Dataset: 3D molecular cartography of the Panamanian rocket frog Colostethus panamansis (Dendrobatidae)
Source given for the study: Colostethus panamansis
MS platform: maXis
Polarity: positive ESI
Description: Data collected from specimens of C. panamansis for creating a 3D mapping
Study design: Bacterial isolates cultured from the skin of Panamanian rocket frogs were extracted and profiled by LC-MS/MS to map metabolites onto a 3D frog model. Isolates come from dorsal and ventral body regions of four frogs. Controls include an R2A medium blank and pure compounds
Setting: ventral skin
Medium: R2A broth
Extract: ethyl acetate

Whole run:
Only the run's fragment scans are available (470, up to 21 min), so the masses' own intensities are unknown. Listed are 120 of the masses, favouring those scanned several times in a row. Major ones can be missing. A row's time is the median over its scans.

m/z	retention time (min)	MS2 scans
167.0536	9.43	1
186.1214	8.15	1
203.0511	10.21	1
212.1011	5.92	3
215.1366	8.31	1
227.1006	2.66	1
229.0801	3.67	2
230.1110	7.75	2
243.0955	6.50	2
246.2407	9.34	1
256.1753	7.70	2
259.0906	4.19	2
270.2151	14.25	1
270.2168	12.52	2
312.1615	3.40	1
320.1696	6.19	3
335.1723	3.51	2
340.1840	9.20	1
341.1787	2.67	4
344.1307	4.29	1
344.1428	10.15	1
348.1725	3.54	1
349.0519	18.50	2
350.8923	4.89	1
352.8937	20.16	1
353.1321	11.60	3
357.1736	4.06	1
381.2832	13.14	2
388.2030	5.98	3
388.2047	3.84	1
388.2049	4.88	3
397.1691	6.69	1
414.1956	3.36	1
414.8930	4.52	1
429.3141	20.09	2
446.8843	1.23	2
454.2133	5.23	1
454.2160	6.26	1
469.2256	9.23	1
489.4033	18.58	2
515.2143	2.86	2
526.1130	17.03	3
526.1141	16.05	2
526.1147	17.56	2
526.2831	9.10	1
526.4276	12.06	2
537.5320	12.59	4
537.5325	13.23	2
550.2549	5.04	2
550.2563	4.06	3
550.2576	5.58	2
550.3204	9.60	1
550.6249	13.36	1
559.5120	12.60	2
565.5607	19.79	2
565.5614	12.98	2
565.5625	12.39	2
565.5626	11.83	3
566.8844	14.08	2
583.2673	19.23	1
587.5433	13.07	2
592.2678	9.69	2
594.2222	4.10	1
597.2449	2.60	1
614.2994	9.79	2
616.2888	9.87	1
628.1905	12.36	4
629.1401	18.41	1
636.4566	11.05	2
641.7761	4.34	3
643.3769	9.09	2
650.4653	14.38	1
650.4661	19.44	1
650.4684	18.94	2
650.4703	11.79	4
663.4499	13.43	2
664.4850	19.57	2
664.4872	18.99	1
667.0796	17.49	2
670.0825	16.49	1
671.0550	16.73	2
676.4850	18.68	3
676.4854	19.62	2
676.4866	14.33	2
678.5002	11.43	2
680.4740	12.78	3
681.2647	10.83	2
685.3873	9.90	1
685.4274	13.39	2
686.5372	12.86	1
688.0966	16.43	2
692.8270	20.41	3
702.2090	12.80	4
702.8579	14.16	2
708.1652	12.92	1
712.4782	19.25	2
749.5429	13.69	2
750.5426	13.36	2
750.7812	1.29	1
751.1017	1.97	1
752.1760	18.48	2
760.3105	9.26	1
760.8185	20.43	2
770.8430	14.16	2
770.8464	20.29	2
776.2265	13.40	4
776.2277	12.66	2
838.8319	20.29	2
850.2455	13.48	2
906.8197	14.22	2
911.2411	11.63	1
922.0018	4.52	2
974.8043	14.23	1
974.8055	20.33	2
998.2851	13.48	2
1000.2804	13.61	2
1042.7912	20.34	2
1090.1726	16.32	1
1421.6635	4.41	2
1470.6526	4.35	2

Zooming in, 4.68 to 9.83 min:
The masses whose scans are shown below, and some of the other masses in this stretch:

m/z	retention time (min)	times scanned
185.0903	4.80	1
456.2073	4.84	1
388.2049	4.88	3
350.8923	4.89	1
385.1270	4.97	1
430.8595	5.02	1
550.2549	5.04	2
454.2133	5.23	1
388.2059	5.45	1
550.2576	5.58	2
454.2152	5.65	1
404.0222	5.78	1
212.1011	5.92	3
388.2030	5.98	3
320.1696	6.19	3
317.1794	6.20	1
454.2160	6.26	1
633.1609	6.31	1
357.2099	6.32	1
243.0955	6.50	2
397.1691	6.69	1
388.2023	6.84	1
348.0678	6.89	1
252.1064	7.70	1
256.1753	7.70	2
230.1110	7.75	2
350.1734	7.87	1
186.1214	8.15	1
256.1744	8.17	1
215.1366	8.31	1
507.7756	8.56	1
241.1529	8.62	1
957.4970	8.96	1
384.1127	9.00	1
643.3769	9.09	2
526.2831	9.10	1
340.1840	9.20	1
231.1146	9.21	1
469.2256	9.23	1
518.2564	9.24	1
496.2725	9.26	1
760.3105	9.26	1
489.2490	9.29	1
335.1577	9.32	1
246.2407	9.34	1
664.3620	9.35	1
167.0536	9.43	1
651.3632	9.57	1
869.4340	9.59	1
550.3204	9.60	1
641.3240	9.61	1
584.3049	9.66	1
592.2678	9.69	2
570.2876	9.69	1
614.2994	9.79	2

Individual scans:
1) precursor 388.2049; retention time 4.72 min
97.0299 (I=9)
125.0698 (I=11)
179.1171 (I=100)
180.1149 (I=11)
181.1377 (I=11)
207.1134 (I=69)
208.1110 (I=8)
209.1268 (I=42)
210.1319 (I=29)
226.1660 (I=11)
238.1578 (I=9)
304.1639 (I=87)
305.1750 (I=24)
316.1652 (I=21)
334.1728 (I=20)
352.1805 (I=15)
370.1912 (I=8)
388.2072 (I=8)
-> Precursor loses 2 H2O to 352.1805, 3 H2O to 334.1728.

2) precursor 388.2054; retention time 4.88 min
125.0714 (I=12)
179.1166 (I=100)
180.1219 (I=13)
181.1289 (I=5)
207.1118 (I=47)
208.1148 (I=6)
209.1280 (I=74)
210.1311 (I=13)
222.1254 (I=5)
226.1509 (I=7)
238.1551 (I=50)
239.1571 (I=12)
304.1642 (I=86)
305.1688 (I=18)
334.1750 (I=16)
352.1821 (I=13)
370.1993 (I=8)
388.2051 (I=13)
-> Precursor loses 2 H2O to 352.1821, 3 H2O to 334.1750.

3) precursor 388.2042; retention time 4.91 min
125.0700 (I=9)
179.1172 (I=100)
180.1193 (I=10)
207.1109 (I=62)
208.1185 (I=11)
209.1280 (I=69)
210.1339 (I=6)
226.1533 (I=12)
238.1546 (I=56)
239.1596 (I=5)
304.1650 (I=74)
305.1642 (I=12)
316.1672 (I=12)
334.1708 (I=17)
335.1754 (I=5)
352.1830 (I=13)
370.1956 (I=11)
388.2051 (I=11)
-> Formula only (level 4): C21H26FN3O3, [M+H]+.
Assigned peaks:
- 388.2051 = C21H27FN3O3+ precursor
- 370.1956 = C21H25FN3O2+ (loss of H2O)
- 352.1830 = C21H23FN3O+ (loss of 2 H2O)
- 334.1708 = C21H21FN3+ (loss of 3 H2O)
- 304.1650 = C16H22N3O3+ (loss of C5H5F)
- 226.1533 = C11H20N3O2+
- 207.1109 = C11H15N2O2+
- 125.0700 = C6H9N2O+

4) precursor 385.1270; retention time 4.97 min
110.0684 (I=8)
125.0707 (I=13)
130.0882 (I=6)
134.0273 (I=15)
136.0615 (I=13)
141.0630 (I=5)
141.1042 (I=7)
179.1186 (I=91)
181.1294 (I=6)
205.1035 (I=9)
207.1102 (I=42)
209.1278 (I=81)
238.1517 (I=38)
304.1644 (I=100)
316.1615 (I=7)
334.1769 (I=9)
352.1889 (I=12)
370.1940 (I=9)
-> Likely S-adenosylhomocysteine, Nc1ncnc2c1ncn2C1OC(CSCCC(N)C(=O)O)C(O)C1O (C14H20N6O5S, [M+H]+).
Assigned peaks:
- 209.1278 = C11H17N2O2+
- 179.1186 = C10H15N2O+
- 134.0273 = C4H8NO2S+ from *SCCC(N)C(=O)O
- 125.0707 = C6H9N2O+
Ranked candidates for C14H20N6O5S [M+H]+:
- S-adenosylhomocysteine, Nc1ncnc2c1ncn2C1OC(CSCCC(N)C(=O)O)C(O)C1O (0.71)
- something else (0.29)

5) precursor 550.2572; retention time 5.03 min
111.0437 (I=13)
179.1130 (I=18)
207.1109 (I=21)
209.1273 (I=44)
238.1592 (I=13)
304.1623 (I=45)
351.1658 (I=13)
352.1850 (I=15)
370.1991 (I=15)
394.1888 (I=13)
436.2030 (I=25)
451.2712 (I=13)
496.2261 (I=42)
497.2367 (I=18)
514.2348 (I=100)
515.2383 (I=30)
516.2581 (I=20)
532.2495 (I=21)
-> Precursor loses H2O to 532.2495, 2 H2O to 514.2348, 3 H2O to 496.2261.

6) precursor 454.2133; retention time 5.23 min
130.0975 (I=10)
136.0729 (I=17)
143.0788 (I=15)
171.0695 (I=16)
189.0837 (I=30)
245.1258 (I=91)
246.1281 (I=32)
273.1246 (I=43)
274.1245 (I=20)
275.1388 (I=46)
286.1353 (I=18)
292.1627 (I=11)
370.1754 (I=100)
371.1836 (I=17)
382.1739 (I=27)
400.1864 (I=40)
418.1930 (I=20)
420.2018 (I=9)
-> Precursor loses 2 H2O to 418.1930, C6H10O5 to 292.1627.

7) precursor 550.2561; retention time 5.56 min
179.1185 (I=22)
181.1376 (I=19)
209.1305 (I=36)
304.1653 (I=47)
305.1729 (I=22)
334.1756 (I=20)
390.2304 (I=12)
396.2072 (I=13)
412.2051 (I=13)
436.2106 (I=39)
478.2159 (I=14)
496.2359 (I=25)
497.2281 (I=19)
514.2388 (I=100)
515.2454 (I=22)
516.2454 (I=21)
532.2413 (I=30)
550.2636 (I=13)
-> Precursor loses H2O to 532.2413, 2 H2O to 514.2388.

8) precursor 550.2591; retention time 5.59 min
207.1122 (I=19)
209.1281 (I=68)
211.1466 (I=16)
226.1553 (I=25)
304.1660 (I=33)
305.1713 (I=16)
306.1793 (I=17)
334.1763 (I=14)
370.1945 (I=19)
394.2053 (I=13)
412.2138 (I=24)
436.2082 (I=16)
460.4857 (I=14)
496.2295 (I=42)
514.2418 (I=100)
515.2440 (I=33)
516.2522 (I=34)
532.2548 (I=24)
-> Precursor loses 2 H2O to 514.2418, 3 H2O to 496.2295, C6H12O6 to 370.1945, C12H20O10 to 226.1553. Formula candidates: C35H36NO5+, score 0.24.

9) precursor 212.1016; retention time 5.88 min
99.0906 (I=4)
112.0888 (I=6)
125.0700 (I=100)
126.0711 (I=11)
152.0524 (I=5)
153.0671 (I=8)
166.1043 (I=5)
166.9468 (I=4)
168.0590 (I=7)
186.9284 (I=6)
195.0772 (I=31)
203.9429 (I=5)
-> C9H14N3O3+; most likely C9H13N3O3 as [M+H]+. No structure assigned. Likely class: Carboxylic acids and derivatives.
Assigned peaks:
- 195.0772 = C9H11N2O3+ (loss of NH3)
- 153.0671 = C7H9N2O2+ (loss of C2H5NO)
- 125.0700 = C6H9N2O+ (loss of C3H5NO2)
- 99.0906 = C5H11N2+
Ranked candidates for C9H13N3O3 [M+H]+:
- NC(=O)CC1NC(=O)C2CCCN2C1=O (in silico) (0.06)
- 2-amino-3-(4,6-dimethyl-2-oxopyrimidin-1-yl)propanoic acid, Cc1cc(C)n(CC(N)C(=O)O)c(=O)n1 (0.04)
- something else (0.90)

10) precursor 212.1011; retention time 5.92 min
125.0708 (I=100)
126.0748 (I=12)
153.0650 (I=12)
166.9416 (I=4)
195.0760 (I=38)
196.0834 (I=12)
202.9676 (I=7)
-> C9H14N3O3+; most likely C9H13N3O3 as [M+H]+. No structure assigned.
Assigned peaks:
- 195.0760 = C9H11N2O3+ (loss of NH3)
- 153.0650 = C7H9N2O2+ (loss of C2H5NO)
- 125.0708 = C6H9N2O+ (loss of C3H5NO2)
Ranked candidates for C9H13N3O3 [M+H]+:
- NC(=O)CC1NC(=O)C2CCCN2C1=O (in silico) (0.06)
- 2-amino-3-(4,6-dimethyl-2-oxopyrimidin-1-yl)propanoic acid, Cc1cc(C)n(CC(N)C(=O)O)c(=O)n1 (0.04)
- something else (0.90)

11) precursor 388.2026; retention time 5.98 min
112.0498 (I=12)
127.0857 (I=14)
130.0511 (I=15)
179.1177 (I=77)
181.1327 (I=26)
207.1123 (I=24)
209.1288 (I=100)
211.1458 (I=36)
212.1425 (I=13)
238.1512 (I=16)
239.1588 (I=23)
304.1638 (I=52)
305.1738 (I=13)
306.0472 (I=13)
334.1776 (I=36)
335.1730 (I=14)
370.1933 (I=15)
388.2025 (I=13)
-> Precursor loses H2O to 370.1933.

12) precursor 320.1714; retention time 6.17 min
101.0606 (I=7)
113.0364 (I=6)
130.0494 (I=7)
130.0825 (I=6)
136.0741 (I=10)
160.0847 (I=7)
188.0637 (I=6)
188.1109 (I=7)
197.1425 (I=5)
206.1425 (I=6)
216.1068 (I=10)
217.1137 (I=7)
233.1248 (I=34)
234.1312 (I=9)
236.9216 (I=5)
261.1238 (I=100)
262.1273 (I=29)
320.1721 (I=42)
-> [M+H]+ of C15H21N5O3; a weak lead is N=C(N)NCCCC1NC(=O)C(Cc2ccc(O)cc2)NC1=O or something close to it. A better scan would help confirm this.
Assigned peaks:
- 320.1721 = C15H22N5O3+ precursor
- 261.1238 = C14H17N2O3+ (loss of CH5N3)
- 216.1068 = C7H14N5O3+
- 130.0494 = C5H8NO3+
- 113.0364 = C4H5N2O2+
- 101.0606 = C5H9O2+

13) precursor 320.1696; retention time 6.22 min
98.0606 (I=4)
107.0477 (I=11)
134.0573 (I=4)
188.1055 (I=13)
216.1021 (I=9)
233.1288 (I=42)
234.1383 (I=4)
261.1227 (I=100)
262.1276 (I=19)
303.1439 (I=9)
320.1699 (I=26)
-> [M+H]+ of C15H21N5O3; a weak lead is N=C(N)NCCCC1NC(=O)C(Cc2ccc(O)cc2)NC1=O or something close to it.
Assigned peaks:
- 320.1699 = C15H22N5O3+ precursor
- 303.1439 = C15H19N4O3+ (loss of NH3)
- 261.1227 = C14H17N2O3+ (loss of CH5N3)
- 233.1288 = C13H17N2O2+ (loss of C2H5N3O)
- 216.1021 = C13H14NO2+
- 134.0573 = C3H8N3O3+
- 98.0606 = C5H8NO+

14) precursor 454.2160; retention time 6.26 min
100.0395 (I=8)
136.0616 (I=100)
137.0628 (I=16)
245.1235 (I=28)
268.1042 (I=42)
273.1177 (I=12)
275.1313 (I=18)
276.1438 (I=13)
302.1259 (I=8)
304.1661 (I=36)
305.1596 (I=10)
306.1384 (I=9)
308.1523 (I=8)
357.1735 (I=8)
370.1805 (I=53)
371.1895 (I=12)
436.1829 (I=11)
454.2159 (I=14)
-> Formula candidates: C25H32N3O3S+, score 0.13.

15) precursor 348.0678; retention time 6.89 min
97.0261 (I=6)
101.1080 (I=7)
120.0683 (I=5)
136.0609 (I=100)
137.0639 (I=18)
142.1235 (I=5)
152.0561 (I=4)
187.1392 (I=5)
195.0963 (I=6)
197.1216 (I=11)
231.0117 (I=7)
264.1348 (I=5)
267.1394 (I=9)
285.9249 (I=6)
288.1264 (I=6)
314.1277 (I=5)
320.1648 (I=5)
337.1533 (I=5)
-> Ion formula probably C10H15N5O7P+.
Ranked candidates for C10H14N5O7P [M+H]+:
- adenosine 5'-monophosphate, Nc1ncnc2c1ncn2C1OC(COP(=O)(O)O)C(O)C1O (0.43)
- something else (0.57)

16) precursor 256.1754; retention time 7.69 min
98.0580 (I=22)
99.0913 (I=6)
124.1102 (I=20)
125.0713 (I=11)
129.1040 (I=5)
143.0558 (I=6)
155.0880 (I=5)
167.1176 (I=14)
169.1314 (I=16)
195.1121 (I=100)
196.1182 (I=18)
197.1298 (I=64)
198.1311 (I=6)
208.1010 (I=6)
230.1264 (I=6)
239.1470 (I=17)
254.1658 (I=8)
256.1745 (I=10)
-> Ion formula probably C11H22N5O2+.
Assigned peaks:
- 256.1745 = C11H22N5O2+ precursor
- 197.1298 = C10H17N2O2+ (loss of CH5N3)
- 195.1121 = C10H15N2O2+ (loss of CH7N3)
- 167.1176 = C9H15N2O+ (loss of C2H7N3O)
- 143.0558 = C4H7N4O2+
- 129.1040 = C6H13N2O+
- 125.0713 = C6H9N2O+
- 124.1102 = C8H14N+
- 99.0913 = C5H11N2+
Ranked candidates for C11H21N5O2 [M+H]+:
- CC(C)C1NC(=O)C(CCCNC(=N)N)NC1=O (in silico) (0.16)
- something else (0.84)

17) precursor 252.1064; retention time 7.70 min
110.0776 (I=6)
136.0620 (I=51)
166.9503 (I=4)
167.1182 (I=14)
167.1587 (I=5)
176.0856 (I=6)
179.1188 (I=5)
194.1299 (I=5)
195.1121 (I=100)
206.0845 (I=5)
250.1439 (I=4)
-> Formula candidates: C9H18NO7+, score 0.09.

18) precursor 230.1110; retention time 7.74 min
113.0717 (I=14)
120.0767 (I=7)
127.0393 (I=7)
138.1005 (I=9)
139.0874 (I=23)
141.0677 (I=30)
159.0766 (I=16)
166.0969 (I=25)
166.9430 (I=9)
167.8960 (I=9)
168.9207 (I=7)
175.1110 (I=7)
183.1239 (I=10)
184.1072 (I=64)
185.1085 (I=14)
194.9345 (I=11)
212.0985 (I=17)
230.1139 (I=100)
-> Ion formula probably C9H16N3O4+. A better scan would help confirm this.
Assigned peaks:
- 230.1139 = C9H16N3O4+ precursor
- 184.1072 = C8H14N3O2+ (loss of CH2O2)
- 166.0969 = C8H12N3O+ (loss of CH2O2 + H2O)
- 159.0766 = C6H11N2O3+ (loss of C3H5NO)
- 141.0677 = C6H9N2O2+ (loss of C3H7NO2)
- 139.0874 = C7H11N2O+ (loss of C2H5NO3)
- 127.0393 = C6H7O3+
- 120.0767 = C3H10N3O2+
- 113.0717 = C5H9N2O+

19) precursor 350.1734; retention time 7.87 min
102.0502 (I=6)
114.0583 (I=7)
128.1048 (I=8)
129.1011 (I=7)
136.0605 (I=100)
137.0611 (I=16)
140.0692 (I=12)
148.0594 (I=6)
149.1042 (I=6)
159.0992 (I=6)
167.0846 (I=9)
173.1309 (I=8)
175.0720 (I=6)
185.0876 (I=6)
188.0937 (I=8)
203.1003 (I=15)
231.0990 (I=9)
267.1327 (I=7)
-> Formula candidates: C14H28N3O5S+, score 0.08.

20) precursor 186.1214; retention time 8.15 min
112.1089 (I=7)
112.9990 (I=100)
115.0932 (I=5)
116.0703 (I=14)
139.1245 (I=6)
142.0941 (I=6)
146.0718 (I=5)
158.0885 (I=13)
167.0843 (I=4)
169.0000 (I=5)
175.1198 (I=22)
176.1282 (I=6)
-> Precursor loses C2H4 to 158.0885. By mass alone: 139.1245 C8H15N2+, 116.0703 C5H10NO2+.

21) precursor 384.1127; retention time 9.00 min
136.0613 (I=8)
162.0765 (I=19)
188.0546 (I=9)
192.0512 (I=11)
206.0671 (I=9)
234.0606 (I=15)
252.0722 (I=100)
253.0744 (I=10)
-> C14H17N5O8, seen as [M+H]+. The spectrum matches S-N6-succinyladenosine, O=C(O)CC(Nc1ncnc2c1ncn2C1OC(CO)C(O)C1O)C(=O)O (MSI level 2).
Assigned peaks:
- 252.0722 = C9H10N5O4+ from *n1cnc2c(NC(CC(=O)O)C(=O)O)ncnc21

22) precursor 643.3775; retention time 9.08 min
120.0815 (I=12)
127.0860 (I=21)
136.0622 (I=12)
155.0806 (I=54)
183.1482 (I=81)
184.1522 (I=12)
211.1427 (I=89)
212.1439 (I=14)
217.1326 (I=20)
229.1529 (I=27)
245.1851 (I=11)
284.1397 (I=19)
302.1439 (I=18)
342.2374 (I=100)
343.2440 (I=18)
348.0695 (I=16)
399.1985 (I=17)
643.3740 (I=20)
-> C33H51N6O7+; most likely C33H50N6O7 as [M+H]+. No structure assigned.
Assigned peaks:
- 643.3740 = C33H51N6O7+ precursor
- 302.1439 = C11H20N5O5+
- 284.1397 = C16H18N3O2+
- 245.1851 = C12H25N2O3+
- 229.1529 = C11H21N2O3+
- 217.1326 = C13H17N2O+
- 183.1482 = C10H19N2O+
- 155.0806 = C7H11N2O2+
- 127.0860 = C6H11N2O+
- 120.0815 = C8H10N+
Ranked candidates for C33H50N6O7 [M+H]+:
- CCC(C)C(NC(=O)C(NC(=O)C1CCCN1C(=O)C(Cc1ccccc1)NC(=O)C1CCCN1C(=O)CN)C(C)CC)C(=O)O (0.09)
- CCC(C)C(NC(=O)C1CCCN1C(=O)C(Cc1ccccc1)NC(=O)C1CCCN1C(=O)CN)C(=O)NC(CC(C)C)C(=O)O (0.03)
- something else (0.88)

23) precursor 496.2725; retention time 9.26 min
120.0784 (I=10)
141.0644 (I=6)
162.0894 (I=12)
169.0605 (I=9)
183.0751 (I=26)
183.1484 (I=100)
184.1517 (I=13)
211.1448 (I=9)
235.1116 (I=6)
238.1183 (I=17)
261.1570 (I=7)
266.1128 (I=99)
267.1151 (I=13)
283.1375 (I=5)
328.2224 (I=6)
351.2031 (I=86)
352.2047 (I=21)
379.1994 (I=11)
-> C23H38N5O7+; most likely C23H37N5O7 as [M+H]+. No structure assigned.
Assigned peaks:
- 379.1994 = C18H27N4O5+
- 266.1128 = C12H16N3O4+
- 238.1183 = C11H16N3O3+
- 235.1116 = C17H15O+
- 211.1448 = C11H19N2O2+
- 183.1484 = C10H19N2O+
- 169.0605 = C7H9N2O3+
Ranked candidates for C23H37N5O7 [M+H]+:
- CCC(C)C(NC(=O)C1CCCN1C(=O)CNC(=O)C1CCC(=O)N1)C(=O)NC(C(=O)O)C(C)C (in silico) (0.15)
- CC(C)CC(NC(=O)C1CCCN1C(=O)CNC(=O)C1CCC(=O)N1)C(=O)NC(C(=O)O)C(C)C (in silico) (0.04)
- something else (0.81)

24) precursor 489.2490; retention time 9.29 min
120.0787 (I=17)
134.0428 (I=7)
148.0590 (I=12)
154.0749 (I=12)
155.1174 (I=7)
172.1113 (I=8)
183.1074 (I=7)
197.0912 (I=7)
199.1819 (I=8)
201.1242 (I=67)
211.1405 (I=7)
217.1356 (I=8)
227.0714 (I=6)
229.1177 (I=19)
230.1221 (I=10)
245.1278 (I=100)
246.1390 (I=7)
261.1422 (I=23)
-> Ion formula C28H33N4O4+; adduct and structure open. A better scan would help confirm this.
Assigned peaks:
- 245.1278 = C14H17N2O2+
- 229.1177 = C10H17N2O4+
- 227.0714 = C14H11O3+
- 217.1356 = C13H17N2O+
- 211.1405 = C6H19N4O4+
- 201.1242 = C9H17N2O3+
- 199.1819 = C11H23N2O+
- 197.0912 = C9H13N2O3+
- 183.1074 = C4H15N4O4+
- 172.1113 = C12H14N+
- 155.1174 = C8H15N2O+

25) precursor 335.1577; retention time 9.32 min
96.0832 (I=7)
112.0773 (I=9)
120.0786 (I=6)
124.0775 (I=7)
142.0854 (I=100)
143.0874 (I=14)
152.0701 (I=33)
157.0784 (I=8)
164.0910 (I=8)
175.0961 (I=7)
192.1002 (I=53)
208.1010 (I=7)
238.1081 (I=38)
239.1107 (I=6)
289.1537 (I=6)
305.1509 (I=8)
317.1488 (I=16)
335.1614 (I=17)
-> C17H23N2O5+; most likely C17H22N2O5 as [M+H]+. No structure assigned.
Assigned peaks:
- 335.1614 = C17H23N2O5+ precursor
- 317.1488 = C17H21N2O4+ (loss of H2O)
- 305.1509 = C16H21N2O4+ (loss of CH2O)
- 289.1537 = C16H21N2O3+ (loss of CH2O2)
- 238.1081 = C12H16NO4+ (loss of C5H7NO)
- 192.1002 = C11H14NO2+
- 175.0961 = C8H15O4+
- 164.0910 = C6H14NO4+
- 152.0701 = C8H10NO2+
- 142.0854 = C7H12NO2+
- 124.0775 = C7H10NO+
- 112.0773 = C6H10NO+

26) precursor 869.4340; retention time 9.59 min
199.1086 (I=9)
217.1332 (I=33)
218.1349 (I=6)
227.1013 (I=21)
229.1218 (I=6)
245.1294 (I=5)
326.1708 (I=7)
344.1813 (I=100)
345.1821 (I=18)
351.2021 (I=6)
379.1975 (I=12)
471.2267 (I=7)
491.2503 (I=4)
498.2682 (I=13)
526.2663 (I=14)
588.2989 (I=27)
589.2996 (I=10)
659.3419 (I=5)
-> Ion formula probably C42H61N8O12+.
Assigned peaks:
- 217.1332 = C13H17N2O+
- 199.1086 = C9H15N2O3+

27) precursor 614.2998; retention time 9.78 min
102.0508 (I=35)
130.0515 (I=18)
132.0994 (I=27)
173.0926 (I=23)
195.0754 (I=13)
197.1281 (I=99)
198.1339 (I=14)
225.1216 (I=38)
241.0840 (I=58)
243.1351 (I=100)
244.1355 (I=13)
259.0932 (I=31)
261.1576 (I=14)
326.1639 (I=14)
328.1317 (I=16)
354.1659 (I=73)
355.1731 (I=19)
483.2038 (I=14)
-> Ion formula probably C27H44N5O11+. A better scan would help confirm this.
Assigned peaks:
- 483.2038 = C21H31N4O9+
- 259.0932 = C10H15N2O6+
- 244.1355 = C15H18NO2+
- 197.1281 = C10H17N2O2+
- 195.0754 = C9H11N2O3+
- 173.0926 = C7H13N2O3+
- 130.0515 = C5H8NO3+

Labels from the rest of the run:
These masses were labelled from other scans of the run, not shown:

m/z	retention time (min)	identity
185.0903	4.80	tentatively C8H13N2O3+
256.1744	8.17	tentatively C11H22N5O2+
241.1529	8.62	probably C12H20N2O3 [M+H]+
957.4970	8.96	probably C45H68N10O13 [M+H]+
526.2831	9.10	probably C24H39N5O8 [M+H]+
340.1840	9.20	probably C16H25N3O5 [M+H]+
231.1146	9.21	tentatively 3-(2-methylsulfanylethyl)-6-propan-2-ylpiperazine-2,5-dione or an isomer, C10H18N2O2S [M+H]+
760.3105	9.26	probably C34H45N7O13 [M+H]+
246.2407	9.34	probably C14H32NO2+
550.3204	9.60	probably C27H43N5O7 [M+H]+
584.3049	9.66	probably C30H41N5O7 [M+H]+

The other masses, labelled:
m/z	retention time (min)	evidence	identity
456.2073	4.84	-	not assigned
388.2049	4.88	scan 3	probably C21H26FN3O3 [M+H]+
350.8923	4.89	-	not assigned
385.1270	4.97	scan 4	likely S-adenosylhomocysteine, C14H20N6O5S [M+H]+
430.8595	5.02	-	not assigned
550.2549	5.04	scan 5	not assigned
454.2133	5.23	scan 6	not assigned
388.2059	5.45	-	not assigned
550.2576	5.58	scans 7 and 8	not assigned
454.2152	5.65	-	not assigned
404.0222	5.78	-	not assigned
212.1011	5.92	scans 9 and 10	probably C9H13N3O3 [M+H]+
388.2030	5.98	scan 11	not assigned
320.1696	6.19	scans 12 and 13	tentatively N=C(N)NCCCC1NC(=O)C(Cc2ccc(O)cc2)NC1=O or an isomer, C15H21N5O3 [M+H]+
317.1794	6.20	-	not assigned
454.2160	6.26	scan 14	not assigned
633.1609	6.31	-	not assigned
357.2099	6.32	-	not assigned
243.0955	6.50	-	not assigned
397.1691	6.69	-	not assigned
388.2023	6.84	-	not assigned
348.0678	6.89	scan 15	tentatively C10H15N5O7P+
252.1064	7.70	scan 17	not assigned
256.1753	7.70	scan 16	tentatively C11H22N5O2+
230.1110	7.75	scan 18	tentatively C9H16N3O4+
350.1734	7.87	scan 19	not assigned
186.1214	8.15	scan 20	not assigned
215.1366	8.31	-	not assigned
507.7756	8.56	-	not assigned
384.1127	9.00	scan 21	putatively S-N6-succinyladenosine, C14H17N5O8 [M+H]+
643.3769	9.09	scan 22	probably C33H50N6O7 [M+H]+
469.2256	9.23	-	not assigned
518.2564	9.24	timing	probably [M+Na]+ of the molecule that gives 496.2725 (C23H37N5O7)
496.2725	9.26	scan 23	probably C23H37N5O7 [M+H]+
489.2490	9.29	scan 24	probably C28H33N4O4+
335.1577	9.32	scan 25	probably C17H22N2O5 [M+H]+
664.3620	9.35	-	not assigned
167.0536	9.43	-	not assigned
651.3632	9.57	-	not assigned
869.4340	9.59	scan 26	tentatively C42H61N8O12+
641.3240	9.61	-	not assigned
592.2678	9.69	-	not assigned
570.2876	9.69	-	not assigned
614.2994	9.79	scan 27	tentatively C27H44N5O11+

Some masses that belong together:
- At 9.26 min, 2 masses probably come from one molecule, C23H37N5O7: 496.2725 [M+H]+ and 518.2564 [M+Na]+.